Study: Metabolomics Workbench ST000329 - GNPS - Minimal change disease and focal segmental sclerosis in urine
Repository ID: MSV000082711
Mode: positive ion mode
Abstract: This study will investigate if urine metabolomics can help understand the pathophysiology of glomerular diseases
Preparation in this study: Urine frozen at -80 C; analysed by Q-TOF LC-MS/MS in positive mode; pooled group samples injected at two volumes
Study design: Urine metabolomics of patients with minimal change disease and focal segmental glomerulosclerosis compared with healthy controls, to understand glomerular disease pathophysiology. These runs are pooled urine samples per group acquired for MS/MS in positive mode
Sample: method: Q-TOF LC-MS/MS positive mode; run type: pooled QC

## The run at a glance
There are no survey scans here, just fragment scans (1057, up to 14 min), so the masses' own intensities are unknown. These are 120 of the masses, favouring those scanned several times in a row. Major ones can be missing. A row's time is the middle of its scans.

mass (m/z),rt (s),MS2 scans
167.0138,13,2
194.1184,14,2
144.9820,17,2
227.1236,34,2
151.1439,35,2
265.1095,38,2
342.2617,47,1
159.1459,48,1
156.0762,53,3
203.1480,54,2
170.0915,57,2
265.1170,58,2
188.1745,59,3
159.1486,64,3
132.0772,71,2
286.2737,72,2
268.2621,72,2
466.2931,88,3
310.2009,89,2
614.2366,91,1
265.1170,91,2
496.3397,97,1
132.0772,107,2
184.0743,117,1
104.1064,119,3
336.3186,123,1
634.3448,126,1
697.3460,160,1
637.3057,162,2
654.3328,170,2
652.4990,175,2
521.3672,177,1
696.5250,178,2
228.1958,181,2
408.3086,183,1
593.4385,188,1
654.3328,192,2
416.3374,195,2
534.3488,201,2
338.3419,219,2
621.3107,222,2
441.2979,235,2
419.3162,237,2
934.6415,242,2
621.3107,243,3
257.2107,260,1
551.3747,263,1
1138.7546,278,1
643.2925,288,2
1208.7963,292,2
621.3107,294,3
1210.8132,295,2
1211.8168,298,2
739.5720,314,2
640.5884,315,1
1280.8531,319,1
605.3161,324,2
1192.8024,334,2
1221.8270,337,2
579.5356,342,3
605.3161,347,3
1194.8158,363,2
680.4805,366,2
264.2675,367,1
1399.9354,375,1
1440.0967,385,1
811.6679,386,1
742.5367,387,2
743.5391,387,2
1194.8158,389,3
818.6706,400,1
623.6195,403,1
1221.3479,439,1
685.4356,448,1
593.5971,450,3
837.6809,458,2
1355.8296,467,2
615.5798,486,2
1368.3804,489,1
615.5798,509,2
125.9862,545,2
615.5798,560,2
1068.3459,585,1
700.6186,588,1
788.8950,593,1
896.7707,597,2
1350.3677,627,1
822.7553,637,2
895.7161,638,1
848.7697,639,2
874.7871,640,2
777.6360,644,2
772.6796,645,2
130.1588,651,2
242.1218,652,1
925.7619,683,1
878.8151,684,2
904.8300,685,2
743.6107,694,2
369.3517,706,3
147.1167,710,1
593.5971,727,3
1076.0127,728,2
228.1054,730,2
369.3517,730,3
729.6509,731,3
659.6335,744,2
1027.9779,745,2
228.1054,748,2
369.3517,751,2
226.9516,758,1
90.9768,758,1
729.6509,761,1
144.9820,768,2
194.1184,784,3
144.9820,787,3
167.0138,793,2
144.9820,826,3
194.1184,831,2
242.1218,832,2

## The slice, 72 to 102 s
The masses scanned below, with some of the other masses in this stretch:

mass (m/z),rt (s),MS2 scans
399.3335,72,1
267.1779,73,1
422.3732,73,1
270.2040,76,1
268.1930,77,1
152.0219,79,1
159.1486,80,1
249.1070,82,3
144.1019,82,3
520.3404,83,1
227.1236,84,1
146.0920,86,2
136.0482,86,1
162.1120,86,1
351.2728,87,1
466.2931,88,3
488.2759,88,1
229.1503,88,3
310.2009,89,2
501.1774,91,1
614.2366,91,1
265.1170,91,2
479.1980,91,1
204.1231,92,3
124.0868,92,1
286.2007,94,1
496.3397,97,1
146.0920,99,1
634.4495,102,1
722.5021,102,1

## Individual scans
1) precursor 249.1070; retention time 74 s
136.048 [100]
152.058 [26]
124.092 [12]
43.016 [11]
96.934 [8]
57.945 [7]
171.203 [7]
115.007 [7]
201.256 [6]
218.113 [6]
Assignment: Tentatively Creatinine, CN1CC(=O)NC1=N (C4H7N3O, [2M+Na]+). Another ion of the same compound would help confirm this.
Assigned peaks: 136.048 C4H7N3NaO+

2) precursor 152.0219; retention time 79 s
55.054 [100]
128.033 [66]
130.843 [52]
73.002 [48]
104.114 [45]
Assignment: Ion formula probably C4H7KN3O+. Another ion of the same compound would help confirm this. Some main peaks are unassigned, so the spectrum may be mixed.

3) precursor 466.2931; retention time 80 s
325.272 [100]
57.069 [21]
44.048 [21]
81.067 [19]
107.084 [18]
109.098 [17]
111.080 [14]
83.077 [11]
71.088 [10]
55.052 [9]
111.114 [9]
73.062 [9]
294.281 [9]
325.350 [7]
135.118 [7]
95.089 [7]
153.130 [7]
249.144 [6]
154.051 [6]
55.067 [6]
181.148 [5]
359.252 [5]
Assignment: LPE 17:1, C22H44NO7P, [M+H]+; lysophosphatidylethanolamine by its class-specific fragments. Double-bond position and branching are not determined.
Assigned peaks: 44.048 C2H6N+ | 57.069 C4H9+ | 107.084 C8H11+ | 111.080 C7H11O+ | 135.118 C10H15+ | 325.272 C20H37O3+

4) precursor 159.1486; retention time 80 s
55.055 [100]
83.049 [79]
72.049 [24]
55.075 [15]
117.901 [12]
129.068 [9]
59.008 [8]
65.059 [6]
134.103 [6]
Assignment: By mass alone: 55.055 C4H7+. Tentative formulas, best first: C8H19N2O+, score 0.21.

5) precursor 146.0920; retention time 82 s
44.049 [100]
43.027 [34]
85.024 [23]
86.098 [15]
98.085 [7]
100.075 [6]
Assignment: Ion C5H12N3O2+, likely [M+H]+ of C5H11N3O2; structure open. Class: Carboxylic acids and derivatives.
Assigned peaks: 44.049 C2H6N+

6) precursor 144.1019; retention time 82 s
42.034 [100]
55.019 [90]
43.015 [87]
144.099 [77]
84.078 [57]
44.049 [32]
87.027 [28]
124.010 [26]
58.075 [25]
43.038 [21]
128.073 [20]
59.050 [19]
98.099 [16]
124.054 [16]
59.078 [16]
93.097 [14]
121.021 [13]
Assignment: By mass alone: 59.050 C3H7O+, 44.049 C2H6N+, 42.034 C2H4N+.

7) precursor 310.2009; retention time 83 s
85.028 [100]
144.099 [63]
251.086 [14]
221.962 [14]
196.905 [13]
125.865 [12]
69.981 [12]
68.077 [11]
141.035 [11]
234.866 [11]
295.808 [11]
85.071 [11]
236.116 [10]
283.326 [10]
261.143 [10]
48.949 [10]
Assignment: Ion formula C17H28NO4+; adduct and structure open. Some main peaks are unassigned, so the spectrum may be mixed.

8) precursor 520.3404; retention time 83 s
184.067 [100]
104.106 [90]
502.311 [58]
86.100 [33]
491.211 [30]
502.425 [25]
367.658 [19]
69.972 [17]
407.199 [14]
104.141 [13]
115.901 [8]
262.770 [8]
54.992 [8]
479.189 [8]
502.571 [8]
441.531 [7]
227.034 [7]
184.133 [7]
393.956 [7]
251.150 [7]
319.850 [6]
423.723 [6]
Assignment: Ion formula C26H51NO7P+; adduct and structure open. Some main peaks are unassigned, so the spectrum may be mixed.

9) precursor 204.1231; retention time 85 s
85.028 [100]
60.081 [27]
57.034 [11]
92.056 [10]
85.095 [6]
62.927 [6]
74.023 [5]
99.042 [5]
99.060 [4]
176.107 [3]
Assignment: Ion formula C9H18NO4+; adduct and structure open.
Assigned peaks: 57.034 C3H5O+ | 60.081 C3H10N+ | 74.023 C2H4NO2+ | 85.028 C4H5O2+

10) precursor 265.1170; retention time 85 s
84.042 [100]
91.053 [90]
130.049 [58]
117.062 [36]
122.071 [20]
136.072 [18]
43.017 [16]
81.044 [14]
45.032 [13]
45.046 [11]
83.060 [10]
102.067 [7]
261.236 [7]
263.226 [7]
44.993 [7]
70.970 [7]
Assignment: Ion formula C13H17N2O4+; adduct and structure open.
Assigned peaks: 43.017 C2H3O+ | 81.044 C4H5N2+ | 83.060 C4H7N2+ | 91.053 C7H7+ | 130.049 C5H8NO3+

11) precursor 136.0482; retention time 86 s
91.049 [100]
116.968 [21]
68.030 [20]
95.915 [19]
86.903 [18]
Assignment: Ion formula probably C4H7N3NaO+. Another ion of the same compound would help confirm this. Some main peaks are unassigned, so the spectrum may be mixed.

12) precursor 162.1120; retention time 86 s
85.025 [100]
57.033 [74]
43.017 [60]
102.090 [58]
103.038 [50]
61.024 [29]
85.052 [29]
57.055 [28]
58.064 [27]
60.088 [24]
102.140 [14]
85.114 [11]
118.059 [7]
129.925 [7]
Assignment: Ion formula C7H16NO3+; adduct and structure open.

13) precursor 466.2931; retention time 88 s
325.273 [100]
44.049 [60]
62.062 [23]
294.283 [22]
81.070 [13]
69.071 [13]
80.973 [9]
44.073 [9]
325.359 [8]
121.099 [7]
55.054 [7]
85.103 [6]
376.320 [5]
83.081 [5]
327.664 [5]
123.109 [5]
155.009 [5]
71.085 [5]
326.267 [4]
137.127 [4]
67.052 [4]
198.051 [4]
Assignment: Fragments are those of a lysophosphatidylethanolamine. Mass fits LPE 17:1, C22H44NO7P, as [M+H]+. Double-bond position and branching are not determined.
Assigned peaks: 44.049 C2H6N+ | 55.054 C4H7+ | 71.085 C5H11+ | 80.973 H2O3P+ | 81.070 C6H9+ | 155.009 C3H8O5P+ | 325.273 C20H37O3+ | 326.267 C19H36NO3+

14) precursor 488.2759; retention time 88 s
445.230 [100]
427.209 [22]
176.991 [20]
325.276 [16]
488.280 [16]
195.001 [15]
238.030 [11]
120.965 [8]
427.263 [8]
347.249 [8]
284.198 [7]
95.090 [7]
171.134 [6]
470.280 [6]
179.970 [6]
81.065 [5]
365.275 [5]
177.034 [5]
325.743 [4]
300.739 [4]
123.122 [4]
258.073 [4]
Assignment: Appears at about the same time as scan 3, and the two masses fit one molecule, C22H44NO7P, as [M+H]+ there and [M+Na]+ here. A weak lead: LPE 17:1, C22H44NO7P, [M+Na]+.
Assigned peaks: 176.991 C3H7NaO5P+ | 179.970 C3H3NO6P+ | 195.001 C3H9NaO6P+ | 445.230 C20H39NaO7P+ (C2H5N lost)

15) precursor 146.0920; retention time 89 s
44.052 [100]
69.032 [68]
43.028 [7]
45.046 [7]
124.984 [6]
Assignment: Ion formula probably C5H12N3O2+. Some main peaks are unassigned, so the spectrum may be mixed.

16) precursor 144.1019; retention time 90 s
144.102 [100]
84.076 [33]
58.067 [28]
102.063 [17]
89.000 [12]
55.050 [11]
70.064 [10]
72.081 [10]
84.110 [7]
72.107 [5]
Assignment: Ion formula C7H14NO2+; adduct and structure open.

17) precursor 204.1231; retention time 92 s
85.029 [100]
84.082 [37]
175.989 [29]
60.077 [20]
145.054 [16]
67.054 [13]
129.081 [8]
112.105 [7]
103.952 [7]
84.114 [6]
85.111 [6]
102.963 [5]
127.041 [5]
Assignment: Ion formula C9H18NO4+; adduct and structure open.
Assigned peaks: 67.054 C5H7+ | 85.029 C4H5O2+

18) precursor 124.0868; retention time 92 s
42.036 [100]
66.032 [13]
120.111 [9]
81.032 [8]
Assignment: Ion formula probably C6H10N3+. Some main peaks are unassigned, so the spectrum may be mixed.

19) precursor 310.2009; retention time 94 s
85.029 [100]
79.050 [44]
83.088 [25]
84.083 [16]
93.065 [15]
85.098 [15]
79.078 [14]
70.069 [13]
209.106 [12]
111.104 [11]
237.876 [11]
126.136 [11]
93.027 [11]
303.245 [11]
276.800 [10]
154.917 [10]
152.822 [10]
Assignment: Ion C17H28NO4+, likely [M+H]+ of C17H27NO4; structure open. Some main peaks are unassigned, so the spectrum may be mixed.

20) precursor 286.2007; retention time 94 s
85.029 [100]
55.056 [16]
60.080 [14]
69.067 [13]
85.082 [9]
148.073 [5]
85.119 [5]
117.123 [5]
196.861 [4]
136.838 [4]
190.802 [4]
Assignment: By mass alone: 85.029 C4H5O2+, 60.080 C3H10N+. Tentative formulas, best first: C15H28NO4+, score 0.36.

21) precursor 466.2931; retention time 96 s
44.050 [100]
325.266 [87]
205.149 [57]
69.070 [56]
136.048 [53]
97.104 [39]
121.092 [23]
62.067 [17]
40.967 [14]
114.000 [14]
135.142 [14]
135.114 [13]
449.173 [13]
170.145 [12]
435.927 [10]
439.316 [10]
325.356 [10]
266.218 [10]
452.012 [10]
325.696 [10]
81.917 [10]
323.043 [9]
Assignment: A weak lead: LPE 17:1, C22H44NO7P, [M+H]+.

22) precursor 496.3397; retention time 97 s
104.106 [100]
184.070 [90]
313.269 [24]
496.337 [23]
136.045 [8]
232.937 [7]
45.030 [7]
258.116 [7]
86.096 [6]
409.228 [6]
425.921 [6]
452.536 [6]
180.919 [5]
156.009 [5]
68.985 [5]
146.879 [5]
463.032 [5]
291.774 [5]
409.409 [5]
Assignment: Ion formula C24H51NO7P+; adduct and structure open. This scan alone may not settle the call.

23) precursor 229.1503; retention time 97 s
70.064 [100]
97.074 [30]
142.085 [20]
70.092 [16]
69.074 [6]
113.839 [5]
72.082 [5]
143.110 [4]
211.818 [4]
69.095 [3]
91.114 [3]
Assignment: By mass alone: 72.082 C4H10N+.

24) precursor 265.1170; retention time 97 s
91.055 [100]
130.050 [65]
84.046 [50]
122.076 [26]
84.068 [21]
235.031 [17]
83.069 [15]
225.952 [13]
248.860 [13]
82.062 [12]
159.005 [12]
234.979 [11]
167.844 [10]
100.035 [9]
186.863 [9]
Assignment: [M+H]+ of C13H16N2O4; a weak lead is Phenylacetylglutamine, NC(=O)CCC(NC(=O)Cc1ccccc1)C(=O)O or something close to it.
Assigned peaks: 91.055 C7H7+ | 130.050 C5H8NO3+
Possible structures for C13H16N2O4 [M+H]+ (probability): Phenylacetylglutamine, NC(=O)CCC(NC(=O)Cc1ccccc1)C(=O)O: 0.39 | none of these: 0.61

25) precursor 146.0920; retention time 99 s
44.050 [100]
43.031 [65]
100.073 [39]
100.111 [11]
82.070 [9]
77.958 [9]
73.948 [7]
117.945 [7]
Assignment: Ion formula probably C5H12N3O2+. This scan alone may not settle the call. Some main peaks are unassigned, so the spectrum may be mixed.

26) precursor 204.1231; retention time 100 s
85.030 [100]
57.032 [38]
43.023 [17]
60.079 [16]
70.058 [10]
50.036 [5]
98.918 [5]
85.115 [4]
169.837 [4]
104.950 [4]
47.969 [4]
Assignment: Ion formula C9H18NO4+; adduct and structure open. This scan alone may not settle the call. Some main peaks are unassigned, so the spectrum may be mixed.

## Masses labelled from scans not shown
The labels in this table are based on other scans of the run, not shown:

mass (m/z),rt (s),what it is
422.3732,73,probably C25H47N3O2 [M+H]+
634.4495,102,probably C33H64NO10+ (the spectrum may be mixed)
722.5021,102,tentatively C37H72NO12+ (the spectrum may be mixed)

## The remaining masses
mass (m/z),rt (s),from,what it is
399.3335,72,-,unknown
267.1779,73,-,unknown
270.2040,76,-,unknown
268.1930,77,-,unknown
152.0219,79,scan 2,tentatively C4H7KN3O+ (the spectrum may be mixed)
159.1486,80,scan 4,unknown
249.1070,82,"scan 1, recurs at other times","tentatively Creatinine, C4H7N3O [2M+Na]+ (perhaps background, or a peak's tail)"
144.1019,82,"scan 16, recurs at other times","probably C7H14NO2+ (perhaps background, or a peak's tail)"
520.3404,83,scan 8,probably C26H51NO7P+ (the spectrum may be mixed)
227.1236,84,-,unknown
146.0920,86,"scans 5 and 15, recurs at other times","probably C5H11N3O2 [M+H]+ (perhaps background, or a peak's tail)"
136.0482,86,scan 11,tentatively C4H7N3NaO+ (the spectrum may be mixed)
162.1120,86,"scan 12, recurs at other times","probably C7H16NO3+ (perhaps background, or a peak's tail)"
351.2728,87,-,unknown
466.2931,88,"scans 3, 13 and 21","LPE 17:1, C22H44NO7P [M+H]+"
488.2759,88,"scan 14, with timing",probably [M+Na]+ of the molecule that gives 466.2931 (LPE 17:1)
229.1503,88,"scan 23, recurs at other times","unknown (perhaps background, or a peak's tail)"
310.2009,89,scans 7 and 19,probably C17H27NO4 [M+H]+ (the spectrum may be mixed)
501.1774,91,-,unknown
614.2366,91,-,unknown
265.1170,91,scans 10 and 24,"tentatively Phenylacetylglutamine or an isomer, C13H16N2O4 [M+H]+"
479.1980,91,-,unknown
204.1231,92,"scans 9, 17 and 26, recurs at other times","C9H18NO4+ (perhaps background, or a peak's tail)"
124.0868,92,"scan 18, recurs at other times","tentatively C6H10N3+ (the spectrum may be mixed) (perhaps background, or a peak's tail)"
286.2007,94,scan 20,unknown
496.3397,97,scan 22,probably C24H51NO7P+
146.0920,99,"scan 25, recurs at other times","tentatively C5H12N3O2+ (the spectrum may be mixed) (perhaps background, or a peak's tail)"

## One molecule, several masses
- At 88 s, 2 masses probably come from one molecule, LPE 17:1 (C22H44NO7P): 466.2931 [M+H]+ and 488.2759 [M+Na]+.